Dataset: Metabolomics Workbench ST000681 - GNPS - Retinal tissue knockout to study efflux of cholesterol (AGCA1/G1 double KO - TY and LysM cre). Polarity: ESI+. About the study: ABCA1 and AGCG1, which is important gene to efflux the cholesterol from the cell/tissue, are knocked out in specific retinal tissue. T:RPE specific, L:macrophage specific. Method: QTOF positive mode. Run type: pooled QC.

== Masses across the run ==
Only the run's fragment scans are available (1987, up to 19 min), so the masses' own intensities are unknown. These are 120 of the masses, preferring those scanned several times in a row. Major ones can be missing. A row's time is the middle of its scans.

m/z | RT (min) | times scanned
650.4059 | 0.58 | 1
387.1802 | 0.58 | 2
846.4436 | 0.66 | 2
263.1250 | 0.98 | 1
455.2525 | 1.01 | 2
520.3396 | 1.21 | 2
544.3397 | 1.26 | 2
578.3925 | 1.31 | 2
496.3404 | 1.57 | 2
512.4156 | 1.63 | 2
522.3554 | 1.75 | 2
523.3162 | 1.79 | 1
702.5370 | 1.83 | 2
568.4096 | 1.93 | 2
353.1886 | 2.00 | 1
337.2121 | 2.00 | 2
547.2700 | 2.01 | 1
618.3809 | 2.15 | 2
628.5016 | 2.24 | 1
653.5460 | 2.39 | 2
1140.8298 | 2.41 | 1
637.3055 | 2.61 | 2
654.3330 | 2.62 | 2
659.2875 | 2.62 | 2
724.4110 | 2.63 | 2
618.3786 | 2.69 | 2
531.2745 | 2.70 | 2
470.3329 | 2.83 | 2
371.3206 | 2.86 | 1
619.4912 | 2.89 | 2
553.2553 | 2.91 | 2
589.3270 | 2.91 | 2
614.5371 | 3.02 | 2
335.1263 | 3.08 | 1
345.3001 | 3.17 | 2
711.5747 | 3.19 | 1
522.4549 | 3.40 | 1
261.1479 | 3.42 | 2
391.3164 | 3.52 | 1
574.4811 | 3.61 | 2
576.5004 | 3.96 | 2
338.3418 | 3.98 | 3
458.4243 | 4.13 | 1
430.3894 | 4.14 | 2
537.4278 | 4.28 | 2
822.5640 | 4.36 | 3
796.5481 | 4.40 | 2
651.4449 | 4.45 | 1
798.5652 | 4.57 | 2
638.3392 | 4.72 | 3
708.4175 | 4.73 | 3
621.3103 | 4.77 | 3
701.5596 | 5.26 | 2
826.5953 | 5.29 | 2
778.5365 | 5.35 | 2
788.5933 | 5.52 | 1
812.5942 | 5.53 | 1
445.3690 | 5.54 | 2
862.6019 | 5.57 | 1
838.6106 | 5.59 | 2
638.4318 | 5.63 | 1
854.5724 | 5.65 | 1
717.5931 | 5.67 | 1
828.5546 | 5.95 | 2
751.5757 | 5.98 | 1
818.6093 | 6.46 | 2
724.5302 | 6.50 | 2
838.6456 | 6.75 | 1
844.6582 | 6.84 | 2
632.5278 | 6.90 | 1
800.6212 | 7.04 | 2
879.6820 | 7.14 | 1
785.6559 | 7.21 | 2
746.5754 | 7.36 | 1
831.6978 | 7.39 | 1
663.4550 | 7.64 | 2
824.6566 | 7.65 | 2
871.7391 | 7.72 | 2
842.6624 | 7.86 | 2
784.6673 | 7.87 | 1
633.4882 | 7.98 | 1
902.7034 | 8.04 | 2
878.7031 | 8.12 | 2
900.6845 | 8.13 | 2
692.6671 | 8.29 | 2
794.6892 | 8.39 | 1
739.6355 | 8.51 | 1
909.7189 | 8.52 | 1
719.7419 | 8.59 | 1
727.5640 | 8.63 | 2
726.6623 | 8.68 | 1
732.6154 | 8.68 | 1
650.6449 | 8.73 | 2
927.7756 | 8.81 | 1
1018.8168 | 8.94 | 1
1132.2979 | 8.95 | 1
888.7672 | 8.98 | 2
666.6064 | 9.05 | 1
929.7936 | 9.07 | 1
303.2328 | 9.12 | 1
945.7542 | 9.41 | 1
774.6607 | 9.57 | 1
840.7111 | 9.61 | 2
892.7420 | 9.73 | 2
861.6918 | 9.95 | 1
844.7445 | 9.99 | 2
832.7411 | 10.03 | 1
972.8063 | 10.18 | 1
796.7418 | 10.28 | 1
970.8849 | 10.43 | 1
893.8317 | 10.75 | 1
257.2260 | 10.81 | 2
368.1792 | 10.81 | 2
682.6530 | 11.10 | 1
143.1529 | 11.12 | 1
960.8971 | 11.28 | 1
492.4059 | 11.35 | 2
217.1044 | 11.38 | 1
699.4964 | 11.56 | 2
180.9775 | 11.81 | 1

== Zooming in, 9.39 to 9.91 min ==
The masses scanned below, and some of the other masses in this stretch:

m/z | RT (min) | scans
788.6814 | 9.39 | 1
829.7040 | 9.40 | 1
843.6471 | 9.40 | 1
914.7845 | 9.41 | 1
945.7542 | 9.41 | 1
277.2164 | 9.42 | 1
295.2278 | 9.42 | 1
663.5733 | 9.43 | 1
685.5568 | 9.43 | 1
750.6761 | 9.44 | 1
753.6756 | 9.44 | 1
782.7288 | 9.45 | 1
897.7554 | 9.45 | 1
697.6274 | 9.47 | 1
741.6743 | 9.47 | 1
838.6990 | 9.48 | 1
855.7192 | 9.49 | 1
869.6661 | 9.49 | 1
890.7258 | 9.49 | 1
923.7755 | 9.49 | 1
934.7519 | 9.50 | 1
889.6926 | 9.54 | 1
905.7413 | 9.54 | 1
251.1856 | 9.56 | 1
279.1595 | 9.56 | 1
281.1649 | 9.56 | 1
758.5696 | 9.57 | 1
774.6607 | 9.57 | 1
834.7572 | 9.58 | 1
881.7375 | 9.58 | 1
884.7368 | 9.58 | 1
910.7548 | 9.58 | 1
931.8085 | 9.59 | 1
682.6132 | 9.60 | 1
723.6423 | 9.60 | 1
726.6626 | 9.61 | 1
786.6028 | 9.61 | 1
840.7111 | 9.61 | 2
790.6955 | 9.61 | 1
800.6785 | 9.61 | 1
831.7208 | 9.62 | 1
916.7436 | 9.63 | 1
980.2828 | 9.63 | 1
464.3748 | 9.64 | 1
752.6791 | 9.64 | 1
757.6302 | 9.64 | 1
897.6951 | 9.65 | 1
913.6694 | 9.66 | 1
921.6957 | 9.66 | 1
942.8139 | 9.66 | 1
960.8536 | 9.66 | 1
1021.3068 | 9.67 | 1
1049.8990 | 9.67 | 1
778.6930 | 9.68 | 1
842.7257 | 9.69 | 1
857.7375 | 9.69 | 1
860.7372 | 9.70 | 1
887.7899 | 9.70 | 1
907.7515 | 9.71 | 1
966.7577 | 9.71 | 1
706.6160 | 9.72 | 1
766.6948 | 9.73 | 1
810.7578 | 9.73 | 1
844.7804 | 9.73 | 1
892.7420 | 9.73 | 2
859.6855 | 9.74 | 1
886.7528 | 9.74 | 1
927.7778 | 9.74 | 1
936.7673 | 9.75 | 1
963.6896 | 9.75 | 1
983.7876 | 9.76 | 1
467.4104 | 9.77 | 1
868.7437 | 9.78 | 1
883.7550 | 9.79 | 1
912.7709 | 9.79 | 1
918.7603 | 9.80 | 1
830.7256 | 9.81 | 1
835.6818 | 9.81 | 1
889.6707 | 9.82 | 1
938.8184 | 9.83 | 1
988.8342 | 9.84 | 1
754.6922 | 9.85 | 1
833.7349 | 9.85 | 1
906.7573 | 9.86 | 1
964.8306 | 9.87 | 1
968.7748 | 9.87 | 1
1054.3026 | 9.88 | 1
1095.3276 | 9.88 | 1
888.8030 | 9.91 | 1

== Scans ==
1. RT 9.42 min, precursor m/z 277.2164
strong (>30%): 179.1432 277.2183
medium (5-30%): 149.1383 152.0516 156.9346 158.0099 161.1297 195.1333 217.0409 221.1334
Tentative composition C18H29O2+. This ion alone may not settle the call.

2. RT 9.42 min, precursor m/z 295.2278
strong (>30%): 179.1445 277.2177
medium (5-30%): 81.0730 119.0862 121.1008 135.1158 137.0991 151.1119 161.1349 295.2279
Likely formula C18H30O3 ([M+H]+, ion C18H31O3+). A better scan would help confirm this. (p = 0.82).
Peaks:
- 119.0862 C9H11+
- 121.1008 C9H13+
- 135.1158 C10H15+
- 151.1119 C10H15O+
- 277.2177 C18H29O2+
- 295.2279 precursor

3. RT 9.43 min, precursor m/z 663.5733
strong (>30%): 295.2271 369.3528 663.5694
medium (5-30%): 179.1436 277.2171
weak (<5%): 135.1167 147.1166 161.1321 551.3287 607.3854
Likely formula C45H74O3 ([M+H]+, ion C45H75O3+). (p = 0.99). Likely class: Steroids and steroid derivatives.
Peaks:
- 179.1436 C12H19O+
- 277.2171 C18H29O2+
- 295.2271 C18H31O3+
- 369.3528 C27H45+
- 663.5694 precursor
Ranked candidates for C45H74O3 [M+H]+:
- CCCCCc1oc(CCCCCCC(=O)OC2CCC3(C)C(=CCC4C3CCC3(C)C(C(C)CCCC(C)C)CCC43)C2)c(C)c1C: 14%
- other: 86%

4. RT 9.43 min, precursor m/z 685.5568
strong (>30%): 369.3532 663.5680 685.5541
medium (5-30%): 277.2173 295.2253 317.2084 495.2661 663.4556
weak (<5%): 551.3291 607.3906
Comes out with scan 3, and the two masses fit one molecule, C45H74O3, as [M+H]+ there and [M+Na]+ here. The ion is then C45H74NaO3+.
Peaks:
- 277.2173 C18H29O2+
- 369.3532 C27H45+
- 685.5541 precursor

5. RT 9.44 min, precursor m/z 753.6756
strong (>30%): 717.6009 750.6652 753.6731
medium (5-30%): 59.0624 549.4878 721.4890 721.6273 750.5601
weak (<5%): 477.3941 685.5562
The ion is C45H89N2O6+. This ion alone may not settle the call. Some main peaks are unassigned, so the spectrum may be mixed.

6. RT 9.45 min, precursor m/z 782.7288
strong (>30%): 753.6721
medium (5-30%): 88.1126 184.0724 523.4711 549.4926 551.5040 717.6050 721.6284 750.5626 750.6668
Tentative composition C48H96NO6+.

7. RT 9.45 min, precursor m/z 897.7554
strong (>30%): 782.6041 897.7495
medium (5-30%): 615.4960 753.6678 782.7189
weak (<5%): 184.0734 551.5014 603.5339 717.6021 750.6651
The ion is C57H101O7+. This ion alone may not settle the call. (p = 0.90).
Peaks:
- 551.5014 C35H67O4+
- 603.5339 C39H71O4+
- 615.4960 C39H67O5+
- 717.6021 C45H81O6+
- 753.6678 C50H89O4+
- 897.7495 precursor

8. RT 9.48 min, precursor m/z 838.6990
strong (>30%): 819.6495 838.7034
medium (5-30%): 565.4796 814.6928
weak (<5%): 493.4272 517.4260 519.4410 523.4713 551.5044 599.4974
Tentative composition C53H92NO6+. A better scan would help confirm this. Some main peaks are unassigned, so the spectrum may be mixed.

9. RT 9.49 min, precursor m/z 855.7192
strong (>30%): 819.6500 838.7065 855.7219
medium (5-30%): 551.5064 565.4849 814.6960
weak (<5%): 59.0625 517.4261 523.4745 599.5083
Tentative composition C53H95N2O6+. This ion alone may not settle the call. Some main peaks are unassigned, so the spectrum may be mixed.

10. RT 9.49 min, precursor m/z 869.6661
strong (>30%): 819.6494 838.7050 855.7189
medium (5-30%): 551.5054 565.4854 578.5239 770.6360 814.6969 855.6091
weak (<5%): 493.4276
Tentative composition C55H90NaO6+. This ion alone may not settle the call.

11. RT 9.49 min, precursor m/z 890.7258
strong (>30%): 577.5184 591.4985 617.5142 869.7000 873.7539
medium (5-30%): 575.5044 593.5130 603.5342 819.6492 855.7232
The ion is C57H96NO6+. (p = 0.99). Likely class: Glycerolipids.
Peaks:
- 575.5044 C37H67O4+
- 577.5184 C37H69O4+
- 591.4985 C37H67O5+
- 593.5130 C37H69O5+
- 603.5342 C39H71O4+
- 617.5142 C39H69O5+
- 819.6492 C53H87O6+

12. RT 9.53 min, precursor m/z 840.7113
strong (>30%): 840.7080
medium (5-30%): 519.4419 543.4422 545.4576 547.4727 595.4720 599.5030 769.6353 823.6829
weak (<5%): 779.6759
The ion is C53H94NO6+. (p = 0.95). Likely class: Glycerolipids.
Peaks:
- 519.4419 C33H59O4+
- 543.4422 C35H59O4+
- 545.4576 C35H61O4+
- 547.4727 C35H63O4+
- 595.4720 C39H63O4+
- 599.5030 C39H67O4+
- 769.6353 C49H85O6+
- 823.6829 C53H91O6+
- 840.7080 precursor

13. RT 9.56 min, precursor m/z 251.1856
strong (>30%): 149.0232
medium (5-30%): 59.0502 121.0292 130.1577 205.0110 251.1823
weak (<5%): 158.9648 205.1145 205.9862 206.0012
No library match. No formula scored well. Fragments with one fitting formula: 130.1577 C8H20N+, 59.0502 C3H7O+.

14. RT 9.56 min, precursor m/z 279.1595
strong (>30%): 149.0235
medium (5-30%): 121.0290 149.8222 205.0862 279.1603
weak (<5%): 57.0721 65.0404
Likely Dibutyl phthalate, CCCCOC(=O)c1ccccc1C(=O)OCCCC or a close isomer (C16H22O4, [M+H]+). (p = 0.75). Likely class: Benzene and substituted derivatives.
Peaks:
- 121.0290 C7H5O2+
- 149.0235 C8H5O3+
- 205.0862 C12H13O3+
- 279.1603 precursor

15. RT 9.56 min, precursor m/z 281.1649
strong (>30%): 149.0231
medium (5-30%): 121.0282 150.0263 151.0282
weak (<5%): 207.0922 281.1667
Tentative composition C16H23O4+. The selected precursor is its M+2 isotope peak. (p = 0.50)

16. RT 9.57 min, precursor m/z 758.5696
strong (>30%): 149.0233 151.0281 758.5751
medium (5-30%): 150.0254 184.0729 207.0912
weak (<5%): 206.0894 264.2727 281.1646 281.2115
Level 3: PC 34:2 | C42H80NO8P | [M+H]+.
Peaks:
- 149.0233 C8H5O3+
- 184.0729 C5H15NO4P+
- 758.5751 precursor

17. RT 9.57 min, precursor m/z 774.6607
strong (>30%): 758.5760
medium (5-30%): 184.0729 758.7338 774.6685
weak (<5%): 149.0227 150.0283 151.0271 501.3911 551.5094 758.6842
The ion is C46H89NNaO6+. This ion alone may not settle the call. Some main peaks are unassigned, so the spectrum may be mixed.

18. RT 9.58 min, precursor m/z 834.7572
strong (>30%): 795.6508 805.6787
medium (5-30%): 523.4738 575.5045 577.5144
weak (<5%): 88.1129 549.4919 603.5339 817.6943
[M+NH4]+ of TG 49:2, C52H96O6 (rule-based lipid annotation).
Peaks:
- 88.1129 C5H14N+
- 523.4738 C33H63O4+
- 575.5045 C37H67O4+
- 577.5144 C37H69O4+

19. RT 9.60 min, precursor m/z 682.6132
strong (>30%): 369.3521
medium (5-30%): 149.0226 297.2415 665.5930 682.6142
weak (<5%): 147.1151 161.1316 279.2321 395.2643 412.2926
[M+NH4]+ of CE 18:2;O, C45H76O3. (p = 0.96).
Peaks:
- 149.0226 C8H5O3+
- 297.2415 C18H33O3+
- 369.3521 C27H45+
- 682.6142 precursor

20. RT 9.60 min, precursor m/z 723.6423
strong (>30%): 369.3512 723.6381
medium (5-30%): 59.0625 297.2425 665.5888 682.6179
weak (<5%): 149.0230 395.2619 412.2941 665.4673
The ion is C47H83N2O3+. This ion alone may not settle the call. (p = 0.90).
Peaks:
- 297.2425 C18H33O3+
- 369.3512 C27H45+
- 665.5888 C45H77O3+
- 723.6381 precursor

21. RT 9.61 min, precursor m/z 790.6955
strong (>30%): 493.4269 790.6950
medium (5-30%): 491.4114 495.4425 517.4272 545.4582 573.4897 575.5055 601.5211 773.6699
Level 3: TG 46:3 | C49H88O6 | [M+NH4]+.
Peaks:
- 491.4114 C31H55O4+
- 493.4269 C31H57O4+
- 495.4425 C31H59O4+
- 517.4272 C33H57O4+
- 545.4582 C35H61O4+
- 573.4897 C37H65O4+
- 575.5055 C37H67O4+
- 601.5211 C39H69O4+
- 773.6699 C49H89O6+
- 790.6950 precursor

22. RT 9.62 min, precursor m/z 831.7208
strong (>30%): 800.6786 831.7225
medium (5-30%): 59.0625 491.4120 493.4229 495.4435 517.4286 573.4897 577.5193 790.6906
The ion is C51H95N2O6+. This ion alone may not settle the call. (p = 0.91).
Peaks:
- 491.4120 C31H55O4+
- 573.4897 C37H65O4+
- 577.5193 C37H69O4+
- 790.6906 C49H92NO6+
- 800.6786 C50H90NO6+
- 831.7225 precursor

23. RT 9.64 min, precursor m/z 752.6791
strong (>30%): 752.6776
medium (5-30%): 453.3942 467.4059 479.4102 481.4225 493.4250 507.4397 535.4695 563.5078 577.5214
Lipid: TG 43:1 (C46H86O6, [M+NH4]+).
Peaks:
- 453.3942 C28H53O4+
- 467.4059 C29H55O4+
- 479.4102 C30H55O4+
- 481.4225 C30H57O4+
- 493.4250 C31H57O4+
- 507.4397 C32H59O4+
- 535.4695 C34H63O4+
- 577.5214 C37H69O4+
- 752.6776 precursor

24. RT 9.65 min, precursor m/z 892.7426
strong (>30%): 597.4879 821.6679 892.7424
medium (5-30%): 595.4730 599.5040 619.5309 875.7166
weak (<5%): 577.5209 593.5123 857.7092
Lipid: TG 54:8 (C57H94O6, [M+NH4]+).
Peaks:
- 593.5123 C37H69O5+
- 595.4730 C39H63O4+
- 597.4879 C39H65O4+
- 599.5040 C39H67O4+
- 619.5309 C39H71O5+
- 821.6679 C53H89O6+
- 875.7166 C57H95O6+
- 892.7424 precursor

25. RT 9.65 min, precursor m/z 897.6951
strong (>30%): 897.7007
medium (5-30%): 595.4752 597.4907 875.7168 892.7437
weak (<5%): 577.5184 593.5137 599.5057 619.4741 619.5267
Appears at about the same time as scan 24, and together they fit one molecule, C57H94O6, as [M+NH4]+ there and [M+Na]+ here. The ion is then C57H94NaO6+.

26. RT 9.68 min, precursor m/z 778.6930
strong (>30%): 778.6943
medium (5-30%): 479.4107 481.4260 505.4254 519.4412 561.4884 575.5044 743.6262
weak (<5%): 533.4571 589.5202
Lipid: TG 45:2 (C48H88O6, [M+NH4]+).
Peaks:
- 479.4107 C30H55O4+
- 481.4260 C30H57O4+
- 505.4254 C32H57O4+
- 519.4412 C33H59O4+
- 533.4571 C34H61O4+
- 561.4884 C36H65O4+
- 575.5044 C37H67O4+
- 589.5202 C38H69O4+
- 778.6943 precursor

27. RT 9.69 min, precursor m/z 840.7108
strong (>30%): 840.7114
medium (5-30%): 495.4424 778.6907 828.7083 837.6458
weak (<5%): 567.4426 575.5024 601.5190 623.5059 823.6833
The ion is C53H94NO6+. (p = 0.94). Likely class: Glycerolipids.
Peaks:
- 567.4426 C37H59O4+
- 575.5024 C37H67O4+
- 601.5190 C39H69O4+
- 623.5059 C41H67O4+
- 823.6833 C53H91O6+
- 840.7114 precursor

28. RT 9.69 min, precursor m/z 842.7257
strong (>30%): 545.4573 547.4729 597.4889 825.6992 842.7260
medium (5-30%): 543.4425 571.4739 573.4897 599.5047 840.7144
[M+NH4]+ of TG 50:5, C53H92O6 (rule-based lipid annotation).
Peaks:
- 543.4425 C35H59O4+
- 545.4573 C35H61O4+
- 547.4729 C35H63O4+
- 571.4739 C37H63O4+
- 573.4897 C37H65O4+
- 597.4889 C39H65O4+
- 599.5047 C39H67O4+
- 825.6992 C53H93O6+
- 842.7260 precursor

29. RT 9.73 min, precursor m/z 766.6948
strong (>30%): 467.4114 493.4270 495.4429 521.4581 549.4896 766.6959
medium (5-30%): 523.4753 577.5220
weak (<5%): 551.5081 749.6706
triacylglycerol; TG 44:1; C47H88O6; [M+NH4]+.
Peaks:
- 467.4114 C29H55O4+
- 493.4270 C31H57O4+
- 495.4429 C31H59O4+
- 521.4581 C33H61O4+
- 523.4753 C33H63O4+
- 549.4896 C35H65O4+
- 577.5220 C37H69O4+
- 766.6959 precursor

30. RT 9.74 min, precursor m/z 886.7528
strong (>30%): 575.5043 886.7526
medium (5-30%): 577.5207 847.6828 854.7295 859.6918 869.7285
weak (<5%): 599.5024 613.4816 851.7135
The ion is C55H100NO7+. (p = 0.98). Likely class: Glycerolipids.
Peaks:
- 575.5043 C37H67O4+
- 613.4816 C39H65O5+
- 851.7135 C55H95O6+
- 886.7526 precursor

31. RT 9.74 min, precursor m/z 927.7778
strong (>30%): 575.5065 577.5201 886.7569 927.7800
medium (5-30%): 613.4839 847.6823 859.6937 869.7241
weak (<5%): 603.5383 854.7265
The ion is C57H103N2O7+. This ion alone may not settle the call. (p = 0.92).
Peaks:
- 577.5201 C37H69O4+
- 613.4839 C39H65O5+
- 854.7265 C54H96NO6+
- 869.7241 C55H97O7+
- 927.7800 precursor

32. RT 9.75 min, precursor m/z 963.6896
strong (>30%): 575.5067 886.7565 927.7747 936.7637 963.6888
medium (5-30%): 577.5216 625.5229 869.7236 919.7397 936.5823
Tentative composition C61H96KO6+. This ion alone may not settle the call. Some main peaks are unassigned, so the spectrum may be mixed.

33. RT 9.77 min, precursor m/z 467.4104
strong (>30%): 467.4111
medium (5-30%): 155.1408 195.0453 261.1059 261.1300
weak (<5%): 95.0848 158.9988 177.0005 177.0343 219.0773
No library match. No formula scored well.

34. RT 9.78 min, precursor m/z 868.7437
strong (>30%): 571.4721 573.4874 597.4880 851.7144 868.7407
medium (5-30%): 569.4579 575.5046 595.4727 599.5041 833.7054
Lipid: TG 52:6 (C55H94O6, [M+NH4]+). Only the total of carbons and double bonds is known.
Peaks:
- 569.4579 C37H61O4+
- 571.4721 C37H63O4+
- 573.4874 C37H65O4+
- 575.5046 C37H67O4+
- 595.4727 C39H63O4+
- 597.4880 C39H65O4+
- 599.5041 C39H67O4+
- 833.7054 C55H93O5+
- 851.7144 C55H95O6+
- 868.7407 precursor

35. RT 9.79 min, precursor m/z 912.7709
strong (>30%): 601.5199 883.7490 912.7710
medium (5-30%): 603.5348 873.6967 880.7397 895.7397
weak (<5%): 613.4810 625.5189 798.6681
The ion is C57H102NO7+. (p = 0.99). Likely class: Glycerolipids.
Peaks:
- 601.5199 C39H69O4+
- 603.5348 C39H71O4+
- 613.4810 C39H65O5+
- 625.5189 C41H69O4+
- 798.6681 C54H88NO3+
- 880.7397 C56H98NO6+
- 895.7397 C57H99O7+
- 912.7710 precursor

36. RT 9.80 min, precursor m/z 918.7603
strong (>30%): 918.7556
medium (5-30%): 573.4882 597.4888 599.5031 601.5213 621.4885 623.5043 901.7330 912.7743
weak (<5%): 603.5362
The ion is C59H100NO6+. (p = 1.00). Likely class: Glycerolipids.
Peaks:
- 573.4882 C37H65O4+
- 597.4888 C39H65O4+
- 599.5031 C39H67O4+
- 621.4885 C41H65O4+
- 623.5043 C41H67O4+
- 901.7330 C59H97O6+
- 918.7556 precursor

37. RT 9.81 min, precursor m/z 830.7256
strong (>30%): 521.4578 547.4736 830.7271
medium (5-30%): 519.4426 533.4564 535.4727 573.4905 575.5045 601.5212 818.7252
The ion is C52H96NO6+. (p = 0.98). Likely class: Glycerolipids.
Peaks:
- 519.4426 C33H59O4+
- 521.4578 C33H61O4+
- 533.4564 C34H61O4+
- 535.4727 C34H63O4+
- 547.4736 C35H63O4+
- 573.4905 C37H65O4+
- 575.5045 C37H67O4+
- 601.5212 C39H69O4+
- 830.7271 precursor

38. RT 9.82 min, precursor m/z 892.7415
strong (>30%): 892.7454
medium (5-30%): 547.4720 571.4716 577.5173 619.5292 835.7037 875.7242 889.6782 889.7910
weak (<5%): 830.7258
The ion is C57H98NO6+. (p = 0.96). Likely class: Glycerolipids.
Peaks:
- 547.4720 C35H63O4+
- 571.4716 C37H63O4+
- 577.5173 C37H69O4+
- 619.5292 C39H71O5+
- 892.7454 precursor

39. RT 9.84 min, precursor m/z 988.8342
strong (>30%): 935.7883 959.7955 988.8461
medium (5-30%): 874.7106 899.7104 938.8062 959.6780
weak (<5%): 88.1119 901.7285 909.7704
Tentative composition C64H110NO6+. (p = 0.71).
Peaks:
- 909.7704 C62H101O4+
- 935.7883 C64H103O4+

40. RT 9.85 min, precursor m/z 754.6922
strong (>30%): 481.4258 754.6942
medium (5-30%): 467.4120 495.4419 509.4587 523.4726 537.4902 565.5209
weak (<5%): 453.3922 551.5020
[M+NH4]+ of TG 43:0, C46H88O6 (rule-based lipid annotation).
Peaks:
- 453.3922 C28H53O4+
- 467.4120 C29H55O4+
- 481.4258 C30H57O4+
- 495.4419 C31H59O4+
- 509.4587 C32H61O4+
- 523.4726 C33H63O4+
- 537.4902 C34H65O4+
- 551.5020 C35H67O4+
- 565.5209 C36H69O4+
- 754.6942 precursor

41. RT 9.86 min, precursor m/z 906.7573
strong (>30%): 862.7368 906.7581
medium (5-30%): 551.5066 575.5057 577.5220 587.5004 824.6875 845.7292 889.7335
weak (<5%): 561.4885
Tentative composition C58H100NO6+. (p = 0.86). Likely class: Glycerolipids.
Peaks:
- 561.4885 C36H65O4+
- 587.5004 C38H67O4+
- 824.6875 C56H90NO3+
- 845.7292 C57H97O4+
- 889.7335 C58H97O6+
- 906.7581 precursor

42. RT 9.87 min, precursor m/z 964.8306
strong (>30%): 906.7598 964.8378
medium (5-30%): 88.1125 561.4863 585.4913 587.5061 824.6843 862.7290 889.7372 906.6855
Tentative composition C62H110NO6+. (p = 0.74).
Peaks:
- 561.4863 C36H65O4+
- 585.4913 C38H65O4+
- 862.7290 C56H96NO5+
- 906.7598 C58H100NO6+
- 964.8378 precursor

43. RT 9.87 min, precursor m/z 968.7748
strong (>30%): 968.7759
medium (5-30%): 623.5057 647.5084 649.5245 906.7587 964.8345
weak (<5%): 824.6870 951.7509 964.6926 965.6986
The ion is C63H102NO6+.

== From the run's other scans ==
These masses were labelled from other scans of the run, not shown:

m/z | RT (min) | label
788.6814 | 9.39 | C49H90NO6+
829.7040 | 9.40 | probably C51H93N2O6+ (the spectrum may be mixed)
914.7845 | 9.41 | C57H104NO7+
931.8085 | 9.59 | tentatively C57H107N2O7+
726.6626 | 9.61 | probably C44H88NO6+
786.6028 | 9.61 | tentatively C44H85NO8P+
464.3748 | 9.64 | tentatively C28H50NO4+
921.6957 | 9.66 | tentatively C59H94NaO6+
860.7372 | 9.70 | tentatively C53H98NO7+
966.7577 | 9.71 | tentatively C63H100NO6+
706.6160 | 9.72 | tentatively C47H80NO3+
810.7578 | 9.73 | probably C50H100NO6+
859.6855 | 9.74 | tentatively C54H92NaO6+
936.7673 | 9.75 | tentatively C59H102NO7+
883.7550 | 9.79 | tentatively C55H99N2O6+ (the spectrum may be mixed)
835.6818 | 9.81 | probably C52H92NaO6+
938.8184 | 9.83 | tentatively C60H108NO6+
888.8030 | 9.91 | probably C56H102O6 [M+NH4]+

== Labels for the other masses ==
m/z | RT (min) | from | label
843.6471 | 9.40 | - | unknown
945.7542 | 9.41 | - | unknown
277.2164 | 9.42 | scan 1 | tentatively C18H29O2+
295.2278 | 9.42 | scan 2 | probably C18H30O3 [M+H]+
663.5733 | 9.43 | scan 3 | probably C45H74O3 [M+H]+
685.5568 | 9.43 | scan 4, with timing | probably [M+Na]+ of the molecule that gives 663.5733 (C45H74O3)
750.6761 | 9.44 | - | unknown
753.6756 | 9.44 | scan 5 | probably C45H89N2O6+ (the spectrum may be mixed)
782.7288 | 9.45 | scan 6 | tentatively C48H96NO6+
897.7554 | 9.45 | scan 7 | probably C57H101O7+
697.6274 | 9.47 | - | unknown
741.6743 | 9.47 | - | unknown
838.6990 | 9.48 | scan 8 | tentatively C53H92NO6+ (the spectrum may be mixed)
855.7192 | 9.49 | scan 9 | tentatively C53H95N2O6+ (the spectrum may be mixed)
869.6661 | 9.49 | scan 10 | tentatively C55H90NaO6+
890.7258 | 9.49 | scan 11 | C57H96NO6+
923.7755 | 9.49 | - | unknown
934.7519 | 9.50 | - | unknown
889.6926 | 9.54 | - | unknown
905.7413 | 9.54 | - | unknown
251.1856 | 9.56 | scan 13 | unknown
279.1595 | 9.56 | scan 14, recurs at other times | likely Dibutyl phthalate or an isomer, C16H22O4 [M+H]+, usually a lab contaminant (perhaps background, or a peak's tail)
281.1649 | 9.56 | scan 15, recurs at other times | perhaps an isotope peak of C16H23O4+ (perhaps background, or a peak's tail)
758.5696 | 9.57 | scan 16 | PC 34:2, C42H80NO8P [M+H]+
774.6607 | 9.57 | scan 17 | probably C46H89NNaO6+ (the spectrum may be mixed)
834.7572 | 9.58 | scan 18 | TG 49:2, C52H96O6 [M+NH4]+
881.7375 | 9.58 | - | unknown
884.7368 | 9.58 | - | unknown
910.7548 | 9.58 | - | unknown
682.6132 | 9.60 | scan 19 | CE 18:2;O, C45H76O3 [M+NH4]+
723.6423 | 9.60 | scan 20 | probably C47H83N2O3+
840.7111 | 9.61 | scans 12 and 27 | C53H94NO6+
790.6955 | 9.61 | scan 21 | TG 46:3, C49H88O6 [M+NH4]+
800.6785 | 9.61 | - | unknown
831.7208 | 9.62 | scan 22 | probably C51H95N2O6+
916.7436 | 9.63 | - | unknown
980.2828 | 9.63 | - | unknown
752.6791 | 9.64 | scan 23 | TG 43:1, C46H86O6 [M+NH4]+
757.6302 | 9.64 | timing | probably [M+Na]+ of the molecule that gives 752.6791 (TG 43:1)
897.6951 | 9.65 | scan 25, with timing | probably [M+Na]+ of the molecule that gives 892.7420 (TG 54:8)
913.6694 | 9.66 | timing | probably [M+K]+ of the molecule that gives 892.7420 (TG 54:8)
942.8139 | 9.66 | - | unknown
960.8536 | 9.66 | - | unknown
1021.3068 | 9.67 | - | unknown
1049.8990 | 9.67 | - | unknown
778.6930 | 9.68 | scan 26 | TG 45:2, C48H88O6 [M+NH4]+
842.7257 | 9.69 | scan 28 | TG 50:5, C53H92O6 [M+NH4]+
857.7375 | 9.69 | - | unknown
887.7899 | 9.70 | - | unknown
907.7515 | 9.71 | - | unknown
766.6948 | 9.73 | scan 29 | TG 44:1, C47H88O6 [M+NH4]+
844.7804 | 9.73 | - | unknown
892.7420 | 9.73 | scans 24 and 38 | TG 54:8, C57H94O6 [M+NH4]+
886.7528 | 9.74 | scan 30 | C55H100NO7+
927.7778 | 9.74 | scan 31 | probably C57H103N2O7+
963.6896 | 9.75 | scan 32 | tentatively C61H96KO6+ (the spectrum may be mixed)
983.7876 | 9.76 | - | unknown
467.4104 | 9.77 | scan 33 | unknown
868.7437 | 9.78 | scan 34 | TG 52:6, C55H94O6 [M+NH4]+
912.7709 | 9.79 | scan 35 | C57H102NO7+
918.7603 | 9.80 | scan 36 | C59H100NO6+
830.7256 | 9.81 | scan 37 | C52H96NO6+
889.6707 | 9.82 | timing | probably [M+K]+ of the molecule that gives 868.7437 (TG 52:6)
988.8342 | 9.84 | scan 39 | tentatively C64H110NO6+
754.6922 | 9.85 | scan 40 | TG 43:0, C46H88O6 [M+NH4]+
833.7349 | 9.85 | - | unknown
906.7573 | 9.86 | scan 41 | tentatively C58H100NO6+
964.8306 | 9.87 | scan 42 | tentatively C62H110NO6+
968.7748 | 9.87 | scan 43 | probably C63H102NO6+
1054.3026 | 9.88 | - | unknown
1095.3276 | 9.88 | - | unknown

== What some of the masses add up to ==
- At 9.43 min, 2 masses probably come from one molecule, C45H74O3: 663.5733 [M+H]+ and 685.5568 [M+Na]+.
- At 9.64 min, 2 masses probably come from one molecule, TG 43:1 (C46H86O6): 752.6791 [M+NH4]+ and 757.6302 [M+Na]+.
- At 9.73 min, 3 masses probably come from one molecule, TG 54:8 (C57H94O6): 892.7420 [M+NH4]+, 897.6951 [M+Na]+ and 913.6694 [M+K]+.
- At 9.78 min, 2 masses probably come from one molecule, TG 52:6 (C55H94O6): 868.7437 [M+NH4]+ and 889.6707 [M+K]+.